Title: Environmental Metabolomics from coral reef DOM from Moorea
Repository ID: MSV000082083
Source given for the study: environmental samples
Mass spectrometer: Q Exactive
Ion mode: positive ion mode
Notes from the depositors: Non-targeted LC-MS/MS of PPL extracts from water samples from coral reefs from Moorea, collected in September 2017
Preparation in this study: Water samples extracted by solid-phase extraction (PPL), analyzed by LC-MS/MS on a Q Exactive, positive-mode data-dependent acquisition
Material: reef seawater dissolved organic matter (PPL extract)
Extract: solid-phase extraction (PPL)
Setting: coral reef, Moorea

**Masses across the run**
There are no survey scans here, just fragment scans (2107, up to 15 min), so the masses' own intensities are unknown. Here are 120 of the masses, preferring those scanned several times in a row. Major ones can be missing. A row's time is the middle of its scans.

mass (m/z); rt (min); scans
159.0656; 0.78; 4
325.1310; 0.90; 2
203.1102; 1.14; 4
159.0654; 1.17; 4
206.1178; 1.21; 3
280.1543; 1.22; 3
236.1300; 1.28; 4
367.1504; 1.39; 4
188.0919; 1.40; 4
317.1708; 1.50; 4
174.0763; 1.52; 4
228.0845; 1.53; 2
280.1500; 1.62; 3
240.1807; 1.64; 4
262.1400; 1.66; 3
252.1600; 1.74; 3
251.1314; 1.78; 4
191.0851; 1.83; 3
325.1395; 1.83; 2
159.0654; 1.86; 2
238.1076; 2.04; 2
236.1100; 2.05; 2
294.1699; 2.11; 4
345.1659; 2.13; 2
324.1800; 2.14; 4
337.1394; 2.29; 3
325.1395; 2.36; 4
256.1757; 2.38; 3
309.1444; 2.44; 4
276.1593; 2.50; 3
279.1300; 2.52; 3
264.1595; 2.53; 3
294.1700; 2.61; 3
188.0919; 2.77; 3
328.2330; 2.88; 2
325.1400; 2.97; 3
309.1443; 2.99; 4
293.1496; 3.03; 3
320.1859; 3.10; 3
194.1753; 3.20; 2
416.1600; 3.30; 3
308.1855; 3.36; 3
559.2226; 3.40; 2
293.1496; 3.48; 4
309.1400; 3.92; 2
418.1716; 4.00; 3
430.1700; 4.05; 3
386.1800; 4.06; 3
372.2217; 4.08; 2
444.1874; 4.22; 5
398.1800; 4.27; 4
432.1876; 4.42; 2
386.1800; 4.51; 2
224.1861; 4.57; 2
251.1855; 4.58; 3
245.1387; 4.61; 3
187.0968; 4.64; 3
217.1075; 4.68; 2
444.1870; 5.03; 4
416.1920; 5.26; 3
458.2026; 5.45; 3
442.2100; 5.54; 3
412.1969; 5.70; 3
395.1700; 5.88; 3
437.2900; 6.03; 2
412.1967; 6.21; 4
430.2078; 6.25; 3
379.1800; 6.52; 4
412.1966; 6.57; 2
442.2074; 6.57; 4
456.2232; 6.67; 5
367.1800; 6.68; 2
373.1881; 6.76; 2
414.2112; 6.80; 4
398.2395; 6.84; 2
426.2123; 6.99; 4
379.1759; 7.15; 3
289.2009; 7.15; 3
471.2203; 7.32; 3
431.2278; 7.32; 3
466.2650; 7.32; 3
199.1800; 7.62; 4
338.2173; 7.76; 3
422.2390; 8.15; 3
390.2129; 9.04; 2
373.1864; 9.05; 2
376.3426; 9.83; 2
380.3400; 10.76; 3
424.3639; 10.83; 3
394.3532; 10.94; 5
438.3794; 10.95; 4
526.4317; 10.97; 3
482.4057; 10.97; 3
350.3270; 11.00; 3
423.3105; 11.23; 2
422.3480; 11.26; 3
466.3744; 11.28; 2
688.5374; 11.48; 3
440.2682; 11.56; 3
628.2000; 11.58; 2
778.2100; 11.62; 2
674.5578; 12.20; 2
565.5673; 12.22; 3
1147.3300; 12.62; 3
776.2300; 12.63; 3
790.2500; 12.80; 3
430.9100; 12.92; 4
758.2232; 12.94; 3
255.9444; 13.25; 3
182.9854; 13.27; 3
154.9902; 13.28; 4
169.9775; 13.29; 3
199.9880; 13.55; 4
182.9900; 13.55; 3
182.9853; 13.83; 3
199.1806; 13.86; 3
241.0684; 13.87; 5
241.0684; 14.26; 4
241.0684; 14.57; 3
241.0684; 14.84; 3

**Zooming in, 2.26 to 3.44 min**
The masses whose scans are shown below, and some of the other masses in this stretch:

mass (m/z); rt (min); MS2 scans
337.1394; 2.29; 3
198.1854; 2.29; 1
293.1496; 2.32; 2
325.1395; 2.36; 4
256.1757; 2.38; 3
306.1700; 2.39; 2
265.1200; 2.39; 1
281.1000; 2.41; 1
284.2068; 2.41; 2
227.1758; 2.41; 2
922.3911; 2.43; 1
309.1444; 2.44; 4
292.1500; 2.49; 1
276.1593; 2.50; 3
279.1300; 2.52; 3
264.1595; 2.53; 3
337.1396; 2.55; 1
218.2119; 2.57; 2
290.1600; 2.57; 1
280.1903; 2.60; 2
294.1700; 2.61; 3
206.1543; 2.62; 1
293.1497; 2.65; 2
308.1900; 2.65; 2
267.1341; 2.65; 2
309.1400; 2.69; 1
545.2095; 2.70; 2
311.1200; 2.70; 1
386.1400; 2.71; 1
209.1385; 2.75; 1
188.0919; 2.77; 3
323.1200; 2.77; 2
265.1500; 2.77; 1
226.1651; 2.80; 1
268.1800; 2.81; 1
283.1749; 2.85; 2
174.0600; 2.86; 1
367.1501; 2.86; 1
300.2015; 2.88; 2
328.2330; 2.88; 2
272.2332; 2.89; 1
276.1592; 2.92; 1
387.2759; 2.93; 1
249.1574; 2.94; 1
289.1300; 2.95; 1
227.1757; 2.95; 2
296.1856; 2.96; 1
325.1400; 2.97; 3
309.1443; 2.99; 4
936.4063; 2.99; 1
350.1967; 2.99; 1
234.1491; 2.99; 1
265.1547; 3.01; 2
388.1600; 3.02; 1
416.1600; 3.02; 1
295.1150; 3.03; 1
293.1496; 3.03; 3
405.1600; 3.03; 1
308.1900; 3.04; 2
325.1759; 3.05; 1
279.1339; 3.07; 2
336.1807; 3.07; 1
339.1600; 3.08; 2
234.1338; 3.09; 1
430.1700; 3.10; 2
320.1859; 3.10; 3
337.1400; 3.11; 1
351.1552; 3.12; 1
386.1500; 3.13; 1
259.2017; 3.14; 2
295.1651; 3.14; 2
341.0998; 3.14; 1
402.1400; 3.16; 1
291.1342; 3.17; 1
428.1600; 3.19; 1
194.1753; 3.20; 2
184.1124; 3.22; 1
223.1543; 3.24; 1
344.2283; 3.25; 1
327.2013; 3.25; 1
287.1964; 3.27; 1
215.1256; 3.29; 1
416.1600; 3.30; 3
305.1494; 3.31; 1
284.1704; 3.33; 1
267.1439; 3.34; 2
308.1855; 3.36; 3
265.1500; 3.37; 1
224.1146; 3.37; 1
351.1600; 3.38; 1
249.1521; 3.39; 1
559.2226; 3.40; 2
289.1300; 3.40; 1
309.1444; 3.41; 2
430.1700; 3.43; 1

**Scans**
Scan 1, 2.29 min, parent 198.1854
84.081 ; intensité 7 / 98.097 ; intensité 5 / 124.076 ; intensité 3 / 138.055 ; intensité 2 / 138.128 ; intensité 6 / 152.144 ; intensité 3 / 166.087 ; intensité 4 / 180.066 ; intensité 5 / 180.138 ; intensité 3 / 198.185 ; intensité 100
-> The ion is C12H24NO+.

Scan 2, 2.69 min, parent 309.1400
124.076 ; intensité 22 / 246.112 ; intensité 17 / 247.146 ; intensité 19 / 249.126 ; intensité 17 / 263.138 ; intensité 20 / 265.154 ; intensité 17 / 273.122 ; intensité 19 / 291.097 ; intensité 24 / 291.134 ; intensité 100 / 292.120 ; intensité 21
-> Reads as metal adduct ion. Estimated probability 0.63.

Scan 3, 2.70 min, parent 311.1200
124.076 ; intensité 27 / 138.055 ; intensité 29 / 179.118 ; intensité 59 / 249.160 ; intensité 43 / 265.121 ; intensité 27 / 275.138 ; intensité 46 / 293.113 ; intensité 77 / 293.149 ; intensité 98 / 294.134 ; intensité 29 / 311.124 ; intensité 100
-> Small ions: 138.055 C7H8NO2+, 124.076 C7H10NO+. No confident formula. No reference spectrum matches.

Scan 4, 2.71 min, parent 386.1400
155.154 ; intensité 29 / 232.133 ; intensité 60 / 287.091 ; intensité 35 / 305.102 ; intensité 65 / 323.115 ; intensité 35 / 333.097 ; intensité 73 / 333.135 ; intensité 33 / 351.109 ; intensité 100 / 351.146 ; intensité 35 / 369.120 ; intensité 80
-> Reads as calcium adduct ion (CaC12H30N2O7S+). Estimated probability 0.68.

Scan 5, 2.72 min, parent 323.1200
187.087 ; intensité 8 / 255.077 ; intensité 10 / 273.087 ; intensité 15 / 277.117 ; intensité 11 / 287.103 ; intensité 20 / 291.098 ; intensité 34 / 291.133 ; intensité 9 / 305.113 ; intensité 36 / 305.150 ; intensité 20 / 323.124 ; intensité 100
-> No confident formula. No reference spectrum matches.

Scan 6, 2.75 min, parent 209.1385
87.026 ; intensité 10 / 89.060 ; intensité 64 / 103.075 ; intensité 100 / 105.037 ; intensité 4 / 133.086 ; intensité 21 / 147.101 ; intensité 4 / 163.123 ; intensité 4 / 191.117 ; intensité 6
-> Likely COCCOCCOCCOCCO (C9H20O5, [M+H]+). Estimated probability 0.81. Likely class: Organooxygen compounds.
Possible structures for C9H20O5 [M+H]+ (probability):
- COCCOCCOCCOCCO (0.81)
- other (0.19)
Annotated peaks:
- 89.060 C4H9O2+
- 103.075 C5H11O2+ from *CCOCCOC
- 133.086 C6H13O3+ (loss of C3H8O2)

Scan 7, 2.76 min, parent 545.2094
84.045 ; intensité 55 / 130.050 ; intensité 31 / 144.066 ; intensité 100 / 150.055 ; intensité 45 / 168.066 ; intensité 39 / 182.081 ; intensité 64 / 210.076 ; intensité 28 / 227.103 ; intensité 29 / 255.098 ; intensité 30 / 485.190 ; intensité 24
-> C22H33N4O12+; most likely C22H32N4O12 as [M+H]+. No structure assigned. Estimated probability 0.89.
Annotated peaks:
- 84.045 C4H6NO+
- 130.050 C5H8NO3+
- 144.066 C6H10NO3+
- 150.055 C8H8NO2+
- 168.066 C8H10NO3+
- 182.081 C9H12NO3+
- 210.076 C10H12NO4+
- 227.103 C10H15N2O4+
- 255.098 C11H15N2O5+

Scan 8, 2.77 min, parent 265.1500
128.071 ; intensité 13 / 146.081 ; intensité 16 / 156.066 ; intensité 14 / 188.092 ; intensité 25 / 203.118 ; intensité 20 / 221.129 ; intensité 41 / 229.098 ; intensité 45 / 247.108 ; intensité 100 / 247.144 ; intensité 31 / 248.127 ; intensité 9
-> Small ions: 146.081 C6H12NO3+, 128.071 C6H10NO2+. No confident formula. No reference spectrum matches.

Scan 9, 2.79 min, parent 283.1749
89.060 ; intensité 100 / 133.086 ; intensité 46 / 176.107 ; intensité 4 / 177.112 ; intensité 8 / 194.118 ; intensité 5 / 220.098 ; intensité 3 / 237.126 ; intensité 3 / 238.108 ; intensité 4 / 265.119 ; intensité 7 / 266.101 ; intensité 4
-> Likely Hexaethylene glycol, OCCOCCOCCOCCOCCOCCO (C12H26O7, [M+H]+). Estimated probability 0.83. Likely class: Organooxygen compounds.
Possible structures for C12H26O7 [M+H]+ (probability):
- Hexaethylene glycol, OCCOCCOCCOCCOCCOCCO (0.83)
- other (0.17)
Annotated peaks:
- 89.060 C4H9O2+ from *CCOCCO
- 133.086 C6H13O3+ from *CCOCCOCCO
- 177.112 C8H17O4+ from *CCOCCOCCOCCO

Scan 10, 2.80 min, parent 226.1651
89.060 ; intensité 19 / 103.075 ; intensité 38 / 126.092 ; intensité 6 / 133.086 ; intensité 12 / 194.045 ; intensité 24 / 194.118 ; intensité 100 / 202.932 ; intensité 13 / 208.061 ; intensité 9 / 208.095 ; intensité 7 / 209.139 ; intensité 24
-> Comes out with scan 6, and together they fit one molecule, C9H20O5, as [M+H]+ there and [M+NH4]+ here. That would make the ion C9H24NO5+.

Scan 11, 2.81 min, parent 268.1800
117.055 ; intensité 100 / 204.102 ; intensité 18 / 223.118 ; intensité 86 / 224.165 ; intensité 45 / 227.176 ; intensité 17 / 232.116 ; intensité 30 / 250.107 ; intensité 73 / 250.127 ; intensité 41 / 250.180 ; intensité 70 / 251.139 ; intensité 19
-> No confident formula. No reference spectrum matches.

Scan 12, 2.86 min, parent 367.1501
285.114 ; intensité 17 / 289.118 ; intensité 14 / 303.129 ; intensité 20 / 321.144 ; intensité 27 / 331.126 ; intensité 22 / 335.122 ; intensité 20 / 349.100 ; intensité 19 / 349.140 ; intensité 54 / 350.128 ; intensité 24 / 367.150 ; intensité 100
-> Tentatively Tryptophan 2-C-mannoside, NC(Cc1c(C2OC(CO)C(O)C(O)C2O)[nH]c2ccccc12)C(=O)O (C17H22N2O7, [M+H]+). This scan alone may not settle the call. Estimated probability 0.56.
Possible structures for C17H22N2O7 [M+H]+ (probability):
- Tryptophan 2-C-mannoside, NC(Cc1c(C2OC(CO)C(O)C(O)C2O)[nH]c2ccccc12)C(=O)O (0.56)
- O=C(O)C1Cc2c([nH]c3ccccc23)C(C(O)C(O)C(O)C(O)CO)N1 (0.09)
- 1-beta-D-Glucopyranosyl-L-tryptophan, NC(Cc1cn(C2OC(CO)C(O)C(O)C2O)c2ccccc12)C(=O)O (0.05)
- other (0.30)
Annotated peaks:
- 289.118 C15H17N2O4+ (loss of C2H6O3)
- 321.144 C16H21N2O5+ (loss of CH2O2)
- 349.140 C17H21N2O6+ (loss of H2O)
- 367.150 C17H23N2O7+ precursor

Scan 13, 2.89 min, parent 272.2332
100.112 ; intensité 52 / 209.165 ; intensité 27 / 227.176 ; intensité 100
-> Losses from the precursor: C2H7N to 227.176. Ranked ion formulas (unconfirmed): C14H30N3O2+ 0.83. Top candidate: [M+H]+ of C14H29N3O2. Assuming C14H30N3O2+: fragment formulas: 227.176 C12H23N2O2+, 209.165 C12H21N2O+, 100.112 C6H14N+. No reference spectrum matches.

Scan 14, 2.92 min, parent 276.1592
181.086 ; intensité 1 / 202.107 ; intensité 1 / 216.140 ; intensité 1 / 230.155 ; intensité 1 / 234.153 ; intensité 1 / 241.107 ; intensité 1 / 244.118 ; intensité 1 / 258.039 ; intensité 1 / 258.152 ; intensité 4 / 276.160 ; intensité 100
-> Best ion formula, uncertain: C16H22NO3+. This scan alone may not settle the call.

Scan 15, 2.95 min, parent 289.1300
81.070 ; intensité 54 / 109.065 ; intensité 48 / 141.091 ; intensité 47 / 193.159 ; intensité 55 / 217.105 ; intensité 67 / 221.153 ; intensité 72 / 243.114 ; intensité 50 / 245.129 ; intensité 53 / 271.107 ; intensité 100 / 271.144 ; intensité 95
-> Small ions: 141.091 C8H13O2+, 109.065 C7H9O+, 81.070 C6H9+. No confident formula. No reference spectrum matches.

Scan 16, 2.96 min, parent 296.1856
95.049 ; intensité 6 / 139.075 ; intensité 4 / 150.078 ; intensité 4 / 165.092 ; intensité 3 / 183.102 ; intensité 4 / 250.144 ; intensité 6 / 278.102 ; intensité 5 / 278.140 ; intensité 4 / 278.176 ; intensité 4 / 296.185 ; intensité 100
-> Best ion formula, uncertain: C16H26NO4+. Estimated probability 0.80.
Annotated peaks:
- 95.049 C6H7O+
- 139.075 C8H11O2+
- 165.092 C10H13O2+
- 183.102 C10H15O3+
- 250.144 C14H20NO3+ (loss of C2H6O)
- 278.176 C16H24NO3+ (loss of H2O)
- 296.185 C16H26NO4+ precursor

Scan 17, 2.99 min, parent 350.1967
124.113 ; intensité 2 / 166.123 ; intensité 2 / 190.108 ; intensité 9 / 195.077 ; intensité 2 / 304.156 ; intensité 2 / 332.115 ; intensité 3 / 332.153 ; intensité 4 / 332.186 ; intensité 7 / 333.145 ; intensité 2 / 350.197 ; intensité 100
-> Best ion formula, uncertain: C19H28NO5+. This scan alone may not settle the call. Estimated probability 0.83.
Annotated peaks:
- 124.113 C8H14N+
- 166.123 C10H16NO+
- 190.108 C8H16NO4+
- 332.186 C19H26NO4+ (loss of H2O)
- 350.197 C19H28NO5+ precursor

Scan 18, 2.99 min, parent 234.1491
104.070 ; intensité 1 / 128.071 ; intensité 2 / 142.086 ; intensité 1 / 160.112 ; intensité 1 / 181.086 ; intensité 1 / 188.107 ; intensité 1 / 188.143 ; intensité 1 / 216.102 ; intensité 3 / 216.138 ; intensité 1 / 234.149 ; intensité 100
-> The ion is C14H20NO2+. Estimated probability 0.99.
Annotated peaks:
- 104.070 C4H10NO2+
- 128.071 C6H10NO2+
- 142.086 C7H12NO2+ (loss of C7H8)
- 160.112 C11H14N+ (loss of C3H6O2)
- 188.107 C12H14NO+ (loss of C2H6O)
- 188.143 C13H18N+ (loss of CH2O2)
- 216.138 C14H18NO+ (loss of H2O)
- 234.149 C14H20NO2+ precursor

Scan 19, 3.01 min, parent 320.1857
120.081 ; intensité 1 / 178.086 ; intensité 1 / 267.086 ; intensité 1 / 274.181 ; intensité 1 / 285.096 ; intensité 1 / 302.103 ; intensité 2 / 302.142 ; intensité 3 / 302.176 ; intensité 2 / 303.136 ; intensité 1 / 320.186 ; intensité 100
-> Best ion formula, uncertain: C18H26NO4+. This scan alone may not settle the call.

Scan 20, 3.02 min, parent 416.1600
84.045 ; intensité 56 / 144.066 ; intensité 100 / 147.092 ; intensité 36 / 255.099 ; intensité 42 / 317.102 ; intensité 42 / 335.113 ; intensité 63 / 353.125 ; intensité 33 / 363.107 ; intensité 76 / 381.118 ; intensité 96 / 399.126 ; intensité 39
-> Small ions: 147.092 C9H11N2+, 144.066 C6H10NO3+, 84.045 C4H6NO+. Commonly read as 84.045 (glutamate or glutamine fragment), though other structures fit. No confident formula. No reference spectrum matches.

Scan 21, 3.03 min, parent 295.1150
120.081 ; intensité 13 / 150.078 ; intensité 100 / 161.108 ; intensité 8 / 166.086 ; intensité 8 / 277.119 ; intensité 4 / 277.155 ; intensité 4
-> C11H15N6O4+; most likely C11H14N6O4 as [M+H]+. No structure assigned. This scan alone may not settle the call. Estimated probability 0.85.
Possible structures for C11H14N6O4 [M+H]+ (probability):
- COC(=O)C(NC(=O)Nc1ncnc2nc[nH]c12)C(C)O (in silico) (0.17)
- other (0.83)
Annotated peaks:
- 120.081 C8H10N+
- 150.078 C6H8N5+

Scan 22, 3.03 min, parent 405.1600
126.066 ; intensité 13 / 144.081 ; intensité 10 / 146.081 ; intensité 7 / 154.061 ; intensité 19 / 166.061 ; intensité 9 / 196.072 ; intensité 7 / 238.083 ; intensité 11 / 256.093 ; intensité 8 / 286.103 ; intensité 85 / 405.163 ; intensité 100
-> Small ions: 154.061 C6H8N3O2+, 146.081 C6H12NO3+, 144.081 C10H10N+, 126.066 C5H8N3O+. Ranked ion formulas (unconfirmed): C19H25N4O4S+ 0.21. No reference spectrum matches.

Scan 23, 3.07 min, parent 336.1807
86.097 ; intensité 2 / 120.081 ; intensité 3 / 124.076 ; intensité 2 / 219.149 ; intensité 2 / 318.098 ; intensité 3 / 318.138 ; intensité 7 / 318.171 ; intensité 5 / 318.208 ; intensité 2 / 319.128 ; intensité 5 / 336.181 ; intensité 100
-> The ion is C18H26NO5+. This scan alone may not settle the call.

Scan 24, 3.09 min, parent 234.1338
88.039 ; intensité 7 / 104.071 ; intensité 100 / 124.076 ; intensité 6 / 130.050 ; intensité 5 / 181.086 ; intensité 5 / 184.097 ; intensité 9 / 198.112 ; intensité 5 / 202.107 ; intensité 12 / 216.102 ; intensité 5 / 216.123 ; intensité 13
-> Tentatively Methyl pantothenate, COC(=O)CCNC(=O)C(O)C(C)(C)CO (C10H19NO5, [M+H]+). Estimated probability 0.63. Likely class: Carboxylic acids and derivatives.
Possible structures for C10H19NO5 [M+H]+ (probability):
- Methyl pantothenate, COC(=O)CCNC(=O)C(O)C(C)(C)CO (0.63)
- other (0.37)
Annotated peaks:
- 88.039 C3H6NO2+
- 104.071 C4H10NO2+
- 124.076 C7H10NO+
- 130.050 C5H8NO3+
- 181.086 C10H13O3+ (loss of 2 H2O + NH3)
- 184.097 C9H14NO3+
- 198.112 C10H16NO3+ (loss of 2 H2O)
- 202.107 C9H16NO4+ (loss of CH4O)
- 216.123 C10H18NO4+ (loss of H2O)

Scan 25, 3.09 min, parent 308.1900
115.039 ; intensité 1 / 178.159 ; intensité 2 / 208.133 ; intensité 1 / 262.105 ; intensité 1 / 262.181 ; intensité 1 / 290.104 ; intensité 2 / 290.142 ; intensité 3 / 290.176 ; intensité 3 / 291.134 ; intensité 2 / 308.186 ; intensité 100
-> No confident formula. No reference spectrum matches.

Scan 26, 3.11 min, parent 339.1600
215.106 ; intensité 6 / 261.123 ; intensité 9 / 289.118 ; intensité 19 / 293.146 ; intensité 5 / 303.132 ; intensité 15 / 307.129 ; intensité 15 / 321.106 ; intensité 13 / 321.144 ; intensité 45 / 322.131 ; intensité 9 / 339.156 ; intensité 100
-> Reads as calcium adduct ion (CaC15H27N2O4+). Estimated probability 0.58.

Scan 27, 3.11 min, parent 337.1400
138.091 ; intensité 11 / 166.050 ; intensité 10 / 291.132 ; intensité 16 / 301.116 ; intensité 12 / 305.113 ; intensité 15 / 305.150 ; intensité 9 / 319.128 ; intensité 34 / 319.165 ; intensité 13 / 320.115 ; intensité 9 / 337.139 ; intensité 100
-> C16H21N2O6+; most likely C16H20N2O6 as [M+H]+. No structure assigned. Estimated probability 0.74.
Annotated peaks:
- 138.091 C8H12NO+
- 166.050 C8H8NO3+
- 305.113 C15H17N2O5+ (loss of CH4O)
- 337.139 C16H21N2O6+ precursor

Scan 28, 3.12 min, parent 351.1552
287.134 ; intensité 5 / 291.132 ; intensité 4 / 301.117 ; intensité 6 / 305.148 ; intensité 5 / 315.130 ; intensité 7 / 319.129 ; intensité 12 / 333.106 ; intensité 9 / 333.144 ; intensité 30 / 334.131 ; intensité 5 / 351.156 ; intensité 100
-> Best ion formula, uncertain: C17H23N2O6+. Estimated probability 0.85.
Annotated peaks:
- 319.129 C16H19N2O5+ (loss of CH4O)
- 333.144 C17H21N2O5+ (loss of H2O)
- 351.156 C17H23N2O6+ precursor

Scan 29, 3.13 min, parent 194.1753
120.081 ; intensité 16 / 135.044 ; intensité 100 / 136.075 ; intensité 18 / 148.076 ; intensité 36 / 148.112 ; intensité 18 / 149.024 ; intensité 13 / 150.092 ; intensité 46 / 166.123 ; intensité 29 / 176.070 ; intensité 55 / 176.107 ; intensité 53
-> No confident formula. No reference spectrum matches.

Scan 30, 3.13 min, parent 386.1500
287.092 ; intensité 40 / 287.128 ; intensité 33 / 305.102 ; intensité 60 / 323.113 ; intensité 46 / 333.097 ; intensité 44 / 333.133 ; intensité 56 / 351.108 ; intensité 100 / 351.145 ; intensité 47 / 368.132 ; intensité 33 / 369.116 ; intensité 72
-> Reads as calcium adduct ion (CaC16H28NO7+). Estimated probability 0.64.

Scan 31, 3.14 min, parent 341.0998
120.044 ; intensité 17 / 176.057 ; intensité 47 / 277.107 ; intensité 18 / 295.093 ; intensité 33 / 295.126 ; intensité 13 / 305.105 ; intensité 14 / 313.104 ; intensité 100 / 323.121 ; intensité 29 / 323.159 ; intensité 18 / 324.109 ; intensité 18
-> C15H13N6O4+; most likely C15H12N6O4 as [M+H]+. No structure assigned. Estimated probability 0.80.
Possible structures for C15H12N6O4 [M+H]+ (probability):
- Nc1nc2ncc(CN(C=O)c3ccc(C(=O)O)cc3)nc2c(=O)[nH]1 (0.26)
- Nc1nc2ncc(CNc3ccc(C(=O)C(=O)O)cc3)nc2c(=O)[nH]1 (0.06)
- other (0.68)
Annotated peaks:
- 120.044 C7H6NO+
- 176.057 C7H6N5O+
- 295.093 C14H11N6O2+ (loss of CH2O2)
- 313.104 C14H13N6O3+ (loss of CO)

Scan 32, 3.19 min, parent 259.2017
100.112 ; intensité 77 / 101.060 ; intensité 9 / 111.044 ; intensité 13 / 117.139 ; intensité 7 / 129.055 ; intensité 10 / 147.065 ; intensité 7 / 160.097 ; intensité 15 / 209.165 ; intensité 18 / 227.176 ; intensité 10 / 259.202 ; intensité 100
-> Tentatively 7-(6-aminohexylamino)-7-oxoheptanoic acid, NCCCCCCNC(=O)CCCCCC(=O)O or a related isomer (C13H26N2O3, [M+H]+). Estimated probability 0.51. Likely class: Fatty Acyls.
Possible structures for C13H26N2O3 [M+H]+ (probability):
- 7-(6-aminohexylamino)-7-oxoheptanoic acid, NCCCCCCNC(=O)CCCCCC(=O)O (0.27)
- methyl 6-(6-aminohexylamino)-6-oxohexanoate, COC(=O)CCCCC(=O)NCCCCCCN (0.03)
- other (0.70)
Annotated peaks:
- 100.112 C6H14N+
- 101.060 C5H9O2+
- 111.044 C6H7O2+
- 117.139 C6H17N2+
- 129.055 C6H9O3+
- 160.097 C7H14NO3+ (loss of C6H13N)
- 209.165 C12H21N2O+
- 227.176 C12H23N2O2+ (loss of CH4O)
- 259.202 C13H27N2O3+ precursor

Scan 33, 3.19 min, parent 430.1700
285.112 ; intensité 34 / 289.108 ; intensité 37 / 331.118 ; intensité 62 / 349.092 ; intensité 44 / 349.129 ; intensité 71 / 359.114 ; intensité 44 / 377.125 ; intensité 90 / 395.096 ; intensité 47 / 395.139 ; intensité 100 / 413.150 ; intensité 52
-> The ion is C19H28NO10+. Estimated probability 1.00.
Annotated peaks:
- 285.112 C17H17O4+
- 289.108 C16H17O5+
- 331.118 C18H19O6+
- 349.092 C17H17O8+
- 349.129 C18H21O7+
- 359.114 C19H19O7+

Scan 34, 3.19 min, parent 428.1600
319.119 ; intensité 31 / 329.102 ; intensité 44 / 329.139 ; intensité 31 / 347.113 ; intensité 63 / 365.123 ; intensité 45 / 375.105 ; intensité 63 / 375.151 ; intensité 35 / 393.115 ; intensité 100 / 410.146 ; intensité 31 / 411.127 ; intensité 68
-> Reads as metal adduct ion. This scan alone may not settle the call. Estimated probability 0.73.

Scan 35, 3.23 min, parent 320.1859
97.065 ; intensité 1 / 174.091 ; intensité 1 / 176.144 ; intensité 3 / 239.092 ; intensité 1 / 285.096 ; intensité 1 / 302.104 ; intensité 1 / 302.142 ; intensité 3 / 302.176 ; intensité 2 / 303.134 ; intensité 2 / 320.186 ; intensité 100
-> Best ion formula, uncertain: C18H26NO4+. This scan alone may not settle the call.

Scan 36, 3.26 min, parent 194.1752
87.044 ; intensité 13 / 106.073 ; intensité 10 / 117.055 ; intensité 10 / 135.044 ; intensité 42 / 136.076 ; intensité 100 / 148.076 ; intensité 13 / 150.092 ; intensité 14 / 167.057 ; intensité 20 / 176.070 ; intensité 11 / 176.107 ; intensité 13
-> No confident formula. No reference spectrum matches.

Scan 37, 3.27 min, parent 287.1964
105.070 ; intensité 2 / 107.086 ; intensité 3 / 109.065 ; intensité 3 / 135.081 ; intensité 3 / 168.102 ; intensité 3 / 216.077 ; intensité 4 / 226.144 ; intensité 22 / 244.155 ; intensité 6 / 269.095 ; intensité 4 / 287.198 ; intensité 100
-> Small ions: 168.102 C9H14NO2+, 109.065 C7H9O+, 107.086 C8H11+. Ranked ion formulas (unconfirmed): C14H27N2O4+ 0.30. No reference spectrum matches.

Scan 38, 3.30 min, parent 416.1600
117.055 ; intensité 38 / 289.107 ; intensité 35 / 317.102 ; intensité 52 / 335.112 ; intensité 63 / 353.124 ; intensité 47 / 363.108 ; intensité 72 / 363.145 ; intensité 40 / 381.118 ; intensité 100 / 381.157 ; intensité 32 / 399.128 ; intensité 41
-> Small ions: 117.055 C5H9O3+. No confident formula. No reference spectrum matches.

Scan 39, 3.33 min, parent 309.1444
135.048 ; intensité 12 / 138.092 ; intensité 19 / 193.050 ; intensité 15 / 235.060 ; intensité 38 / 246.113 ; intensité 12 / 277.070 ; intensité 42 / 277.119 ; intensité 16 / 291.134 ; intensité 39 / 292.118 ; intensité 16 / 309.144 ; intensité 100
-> The ion is C15H21N2O5+. This scan alone may not settle the call. Estimated probability 0.97.
Annotated peaks:
- 138.092 C8H12NO+
- 193.050 C10H9O4+
- 235.060 C12H11O5+ (loss of C3H10N2)
- 246.113 C14H16NO3+ (loss of CH5NO2)
- 277.119 C14H17N2O4+ (loss of CH4O)
- 291.134 C15H19N2O4+ (loss of H2O)
- 292.118 C15H18NO5+ (loss of NH3)
- 309.144 C15H21N2O5+ precursor

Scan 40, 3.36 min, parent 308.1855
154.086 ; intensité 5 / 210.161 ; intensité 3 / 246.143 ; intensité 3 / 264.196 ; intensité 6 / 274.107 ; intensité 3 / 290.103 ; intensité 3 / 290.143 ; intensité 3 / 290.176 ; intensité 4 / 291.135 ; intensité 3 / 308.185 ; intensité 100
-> The ion is C17H26NO4+. This scan alone may not settle the call. Estimated probability 0.95.
Annotated peaks:
- 154.086 C8H12NO2+
- 264.196 C16H26NO2+ (loss of CO2)
- 290.176 C17H24NO3+ (loss of H2O)
- 308.185 C17H26NO4+ precursor

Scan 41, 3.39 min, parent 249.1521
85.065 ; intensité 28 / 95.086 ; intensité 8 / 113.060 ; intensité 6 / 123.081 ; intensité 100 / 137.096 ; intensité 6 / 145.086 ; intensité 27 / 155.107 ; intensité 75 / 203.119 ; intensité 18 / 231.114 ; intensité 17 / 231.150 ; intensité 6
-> Small ions: 145.086 C7H13O3+, 85.065 C5H9O+. Ranked ion formulas (unconfirmed): C12H25O3S+ 0.42. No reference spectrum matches.

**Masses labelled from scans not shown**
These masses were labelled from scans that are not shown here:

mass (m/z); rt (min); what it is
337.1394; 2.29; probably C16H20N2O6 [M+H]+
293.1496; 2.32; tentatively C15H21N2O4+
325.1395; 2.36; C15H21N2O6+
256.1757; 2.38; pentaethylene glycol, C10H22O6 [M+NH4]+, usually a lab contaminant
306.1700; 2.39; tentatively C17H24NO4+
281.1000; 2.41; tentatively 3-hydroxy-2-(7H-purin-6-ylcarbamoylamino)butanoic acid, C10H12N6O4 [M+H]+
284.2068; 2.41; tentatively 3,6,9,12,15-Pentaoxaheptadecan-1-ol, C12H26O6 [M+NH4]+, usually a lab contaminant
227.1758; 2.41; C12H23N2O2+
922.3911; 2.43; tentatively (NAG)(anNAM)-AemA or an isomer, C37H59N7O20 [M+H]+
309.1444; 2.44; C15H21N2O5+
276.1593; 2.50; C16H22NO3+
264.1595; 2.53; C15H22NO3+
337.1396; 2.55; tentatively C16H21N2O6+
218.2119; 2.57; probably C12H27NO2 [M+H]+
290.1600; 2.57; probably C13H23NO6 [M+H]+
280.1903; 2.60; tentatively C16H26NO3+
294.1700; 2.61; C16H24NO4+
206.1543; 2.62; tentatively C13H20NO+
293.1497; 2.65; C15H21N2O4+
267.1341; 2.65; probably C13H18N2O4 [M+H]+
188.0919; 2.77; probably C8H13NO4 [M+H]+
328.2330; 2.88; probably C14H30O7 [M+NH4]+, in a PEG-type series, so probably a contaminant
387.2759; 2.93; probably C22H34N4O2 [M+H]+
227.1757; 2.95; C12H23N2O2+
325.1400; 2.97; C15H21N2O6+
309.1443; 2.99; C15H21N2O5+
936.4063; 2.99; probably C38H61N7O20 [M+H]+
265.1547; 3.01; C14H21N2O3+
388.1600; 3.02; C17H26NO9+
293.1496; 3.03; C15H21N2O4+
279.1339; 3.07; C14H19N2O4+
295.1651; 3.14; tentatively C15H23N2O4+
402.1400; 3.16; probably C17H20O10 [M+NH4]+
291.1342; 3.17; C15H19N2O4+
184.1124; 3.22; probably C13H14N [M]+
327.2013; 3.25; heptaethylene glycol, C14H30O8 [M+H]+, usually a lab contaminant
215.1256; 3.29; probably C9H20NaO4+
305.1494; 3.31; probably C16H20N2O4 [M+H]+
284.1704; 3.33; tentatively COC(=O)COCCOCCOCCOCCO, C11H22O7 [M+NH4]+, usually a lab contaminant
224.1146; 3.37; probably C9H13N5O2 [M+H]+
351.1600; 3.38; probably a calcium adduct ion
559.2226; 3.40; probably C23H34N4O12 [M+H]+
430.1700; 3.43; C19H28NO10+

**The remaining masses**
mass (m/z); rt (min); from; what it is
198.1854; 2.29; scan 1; probably C12H24NO+
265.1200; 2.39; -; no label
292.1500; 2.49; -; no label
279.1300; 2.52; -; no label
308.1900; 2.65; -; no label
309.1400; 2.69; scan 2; probably a metal adduct ion
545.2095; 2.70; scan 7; probably C22H32N4O12 [M+H]+
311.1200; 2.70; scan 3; no label
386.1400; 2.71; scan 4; probably a calcium adduct ion
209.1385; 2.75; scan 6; likely COCCOCCOCCOCCO, C9H20O5 [M+H]+, usually a lab contaminant
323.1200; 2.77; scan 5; no label
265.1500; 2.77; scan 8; no label
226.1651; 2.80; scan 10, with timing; probably [M+NH4]+ of the molecule that gives 209.1385 (likely COCCOCCOCCOCCO), usually a lab contaminant
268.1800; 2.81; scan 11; no label
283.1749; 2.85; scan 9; likely Hexaethylene glycol, C12H26O7 [M+H]+, usually a lab contaminant
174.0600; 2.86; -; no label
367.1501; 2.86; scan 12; tentatively Tryptophan 2-C-mannoside, C17H22N2O7 [M+H]+
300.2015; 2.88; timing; probably [M+NH4]+ of the molecule that gives 283.1749 (likely Hexaethylene glycol), usually a lab contaminant
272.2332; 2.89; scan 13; no label
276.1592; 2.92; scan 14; tentatively C16H22NO3+
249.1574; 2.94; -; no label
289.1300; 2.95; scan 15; no label
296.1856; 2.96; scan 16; tentatively C16H26NO4+
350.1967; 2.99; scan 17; tentatively C19H28NO5+
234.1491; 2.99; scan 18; C14H20NO2+
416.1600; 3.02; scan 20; no label
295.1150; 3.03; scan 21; probably C11H14N6O4 [M+H]+
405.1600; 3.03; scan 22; no label
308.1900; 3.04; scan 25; no label
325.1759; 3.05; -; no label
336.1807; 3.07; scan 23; probably C18H26NO5+
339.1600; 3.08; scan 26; probably a calcium adduct ion
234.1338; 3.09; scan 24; tentatively Methyl pantothenate, C10H19NO5 [M+H]+
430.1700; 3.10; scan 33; C19H28NO10+
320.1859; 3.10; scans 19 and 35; tentatively C18H26NO4+
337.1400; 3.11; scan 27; probably C16H20N2O6 [M+H]+
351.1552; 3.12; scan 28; tentatively C17H23N2O6+
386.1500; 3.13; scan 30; probably a calcium adduct ion
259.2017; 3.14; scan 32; tentatively 7-(6-aminohexylamino)-7-oxoheptanoic acid or an isomer, C13H26N2O3 [M+H]+, usually a lab contaminant
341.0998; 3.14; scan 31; probably C15H12N6O4 [M+H]+
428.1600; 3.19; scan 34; probably a metal adduct ion
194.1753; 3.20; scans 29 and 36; no label
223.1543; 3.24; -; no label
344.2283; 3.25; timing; probably [M+NH4]+ of the molecule that gives 327.2013 (heptaethylene glycol), usually a lab contaminant
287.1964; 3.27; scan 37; no label
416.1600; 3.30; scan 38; no label
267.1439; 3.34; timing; probably [M+H]+ of the molecule that gives 284.1704 (tentatively COC(=O)COCCOCCOCCOCCO), usually a lab contaminant
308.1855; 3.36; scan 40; probably C17H26NO4+
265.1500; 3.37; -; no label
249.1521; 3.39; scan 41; no label
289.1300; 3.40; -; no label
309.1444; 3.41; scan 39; probably C15H21N2O5+

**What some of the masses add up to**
- At 2.75 min, 2 masses probably come from one molecule, likely COCCOCCOCCOCCO (C9H20O5), usually a lab contaminant: 209.1385 [M+H]+ and 226.1651 [M+NH4]+.
- At 2.85 min, 2 masses probably come from one molecule, likely Hexaethylene glycol (C12H26O7), usually a lab contaminant: 283.1749 [M+H]+ and 300.2015 [M+NH4]+.
- At 3.25 min, 2 masses probably come from one molecule, heptaethylene glycol (C14H30O8), usually a lab contaminant: 327.2013 [M+H]+ and 344.2283 [M+NH4]+.
- At 3.33 min, 2 masses probably come from one molecule, tentatively COC(=O)COCCOCCOCCOCCO (C11H22O7), usually a lab contaminant: 284.1704 [M+NH4]+ and 267.1439 [M+H]+.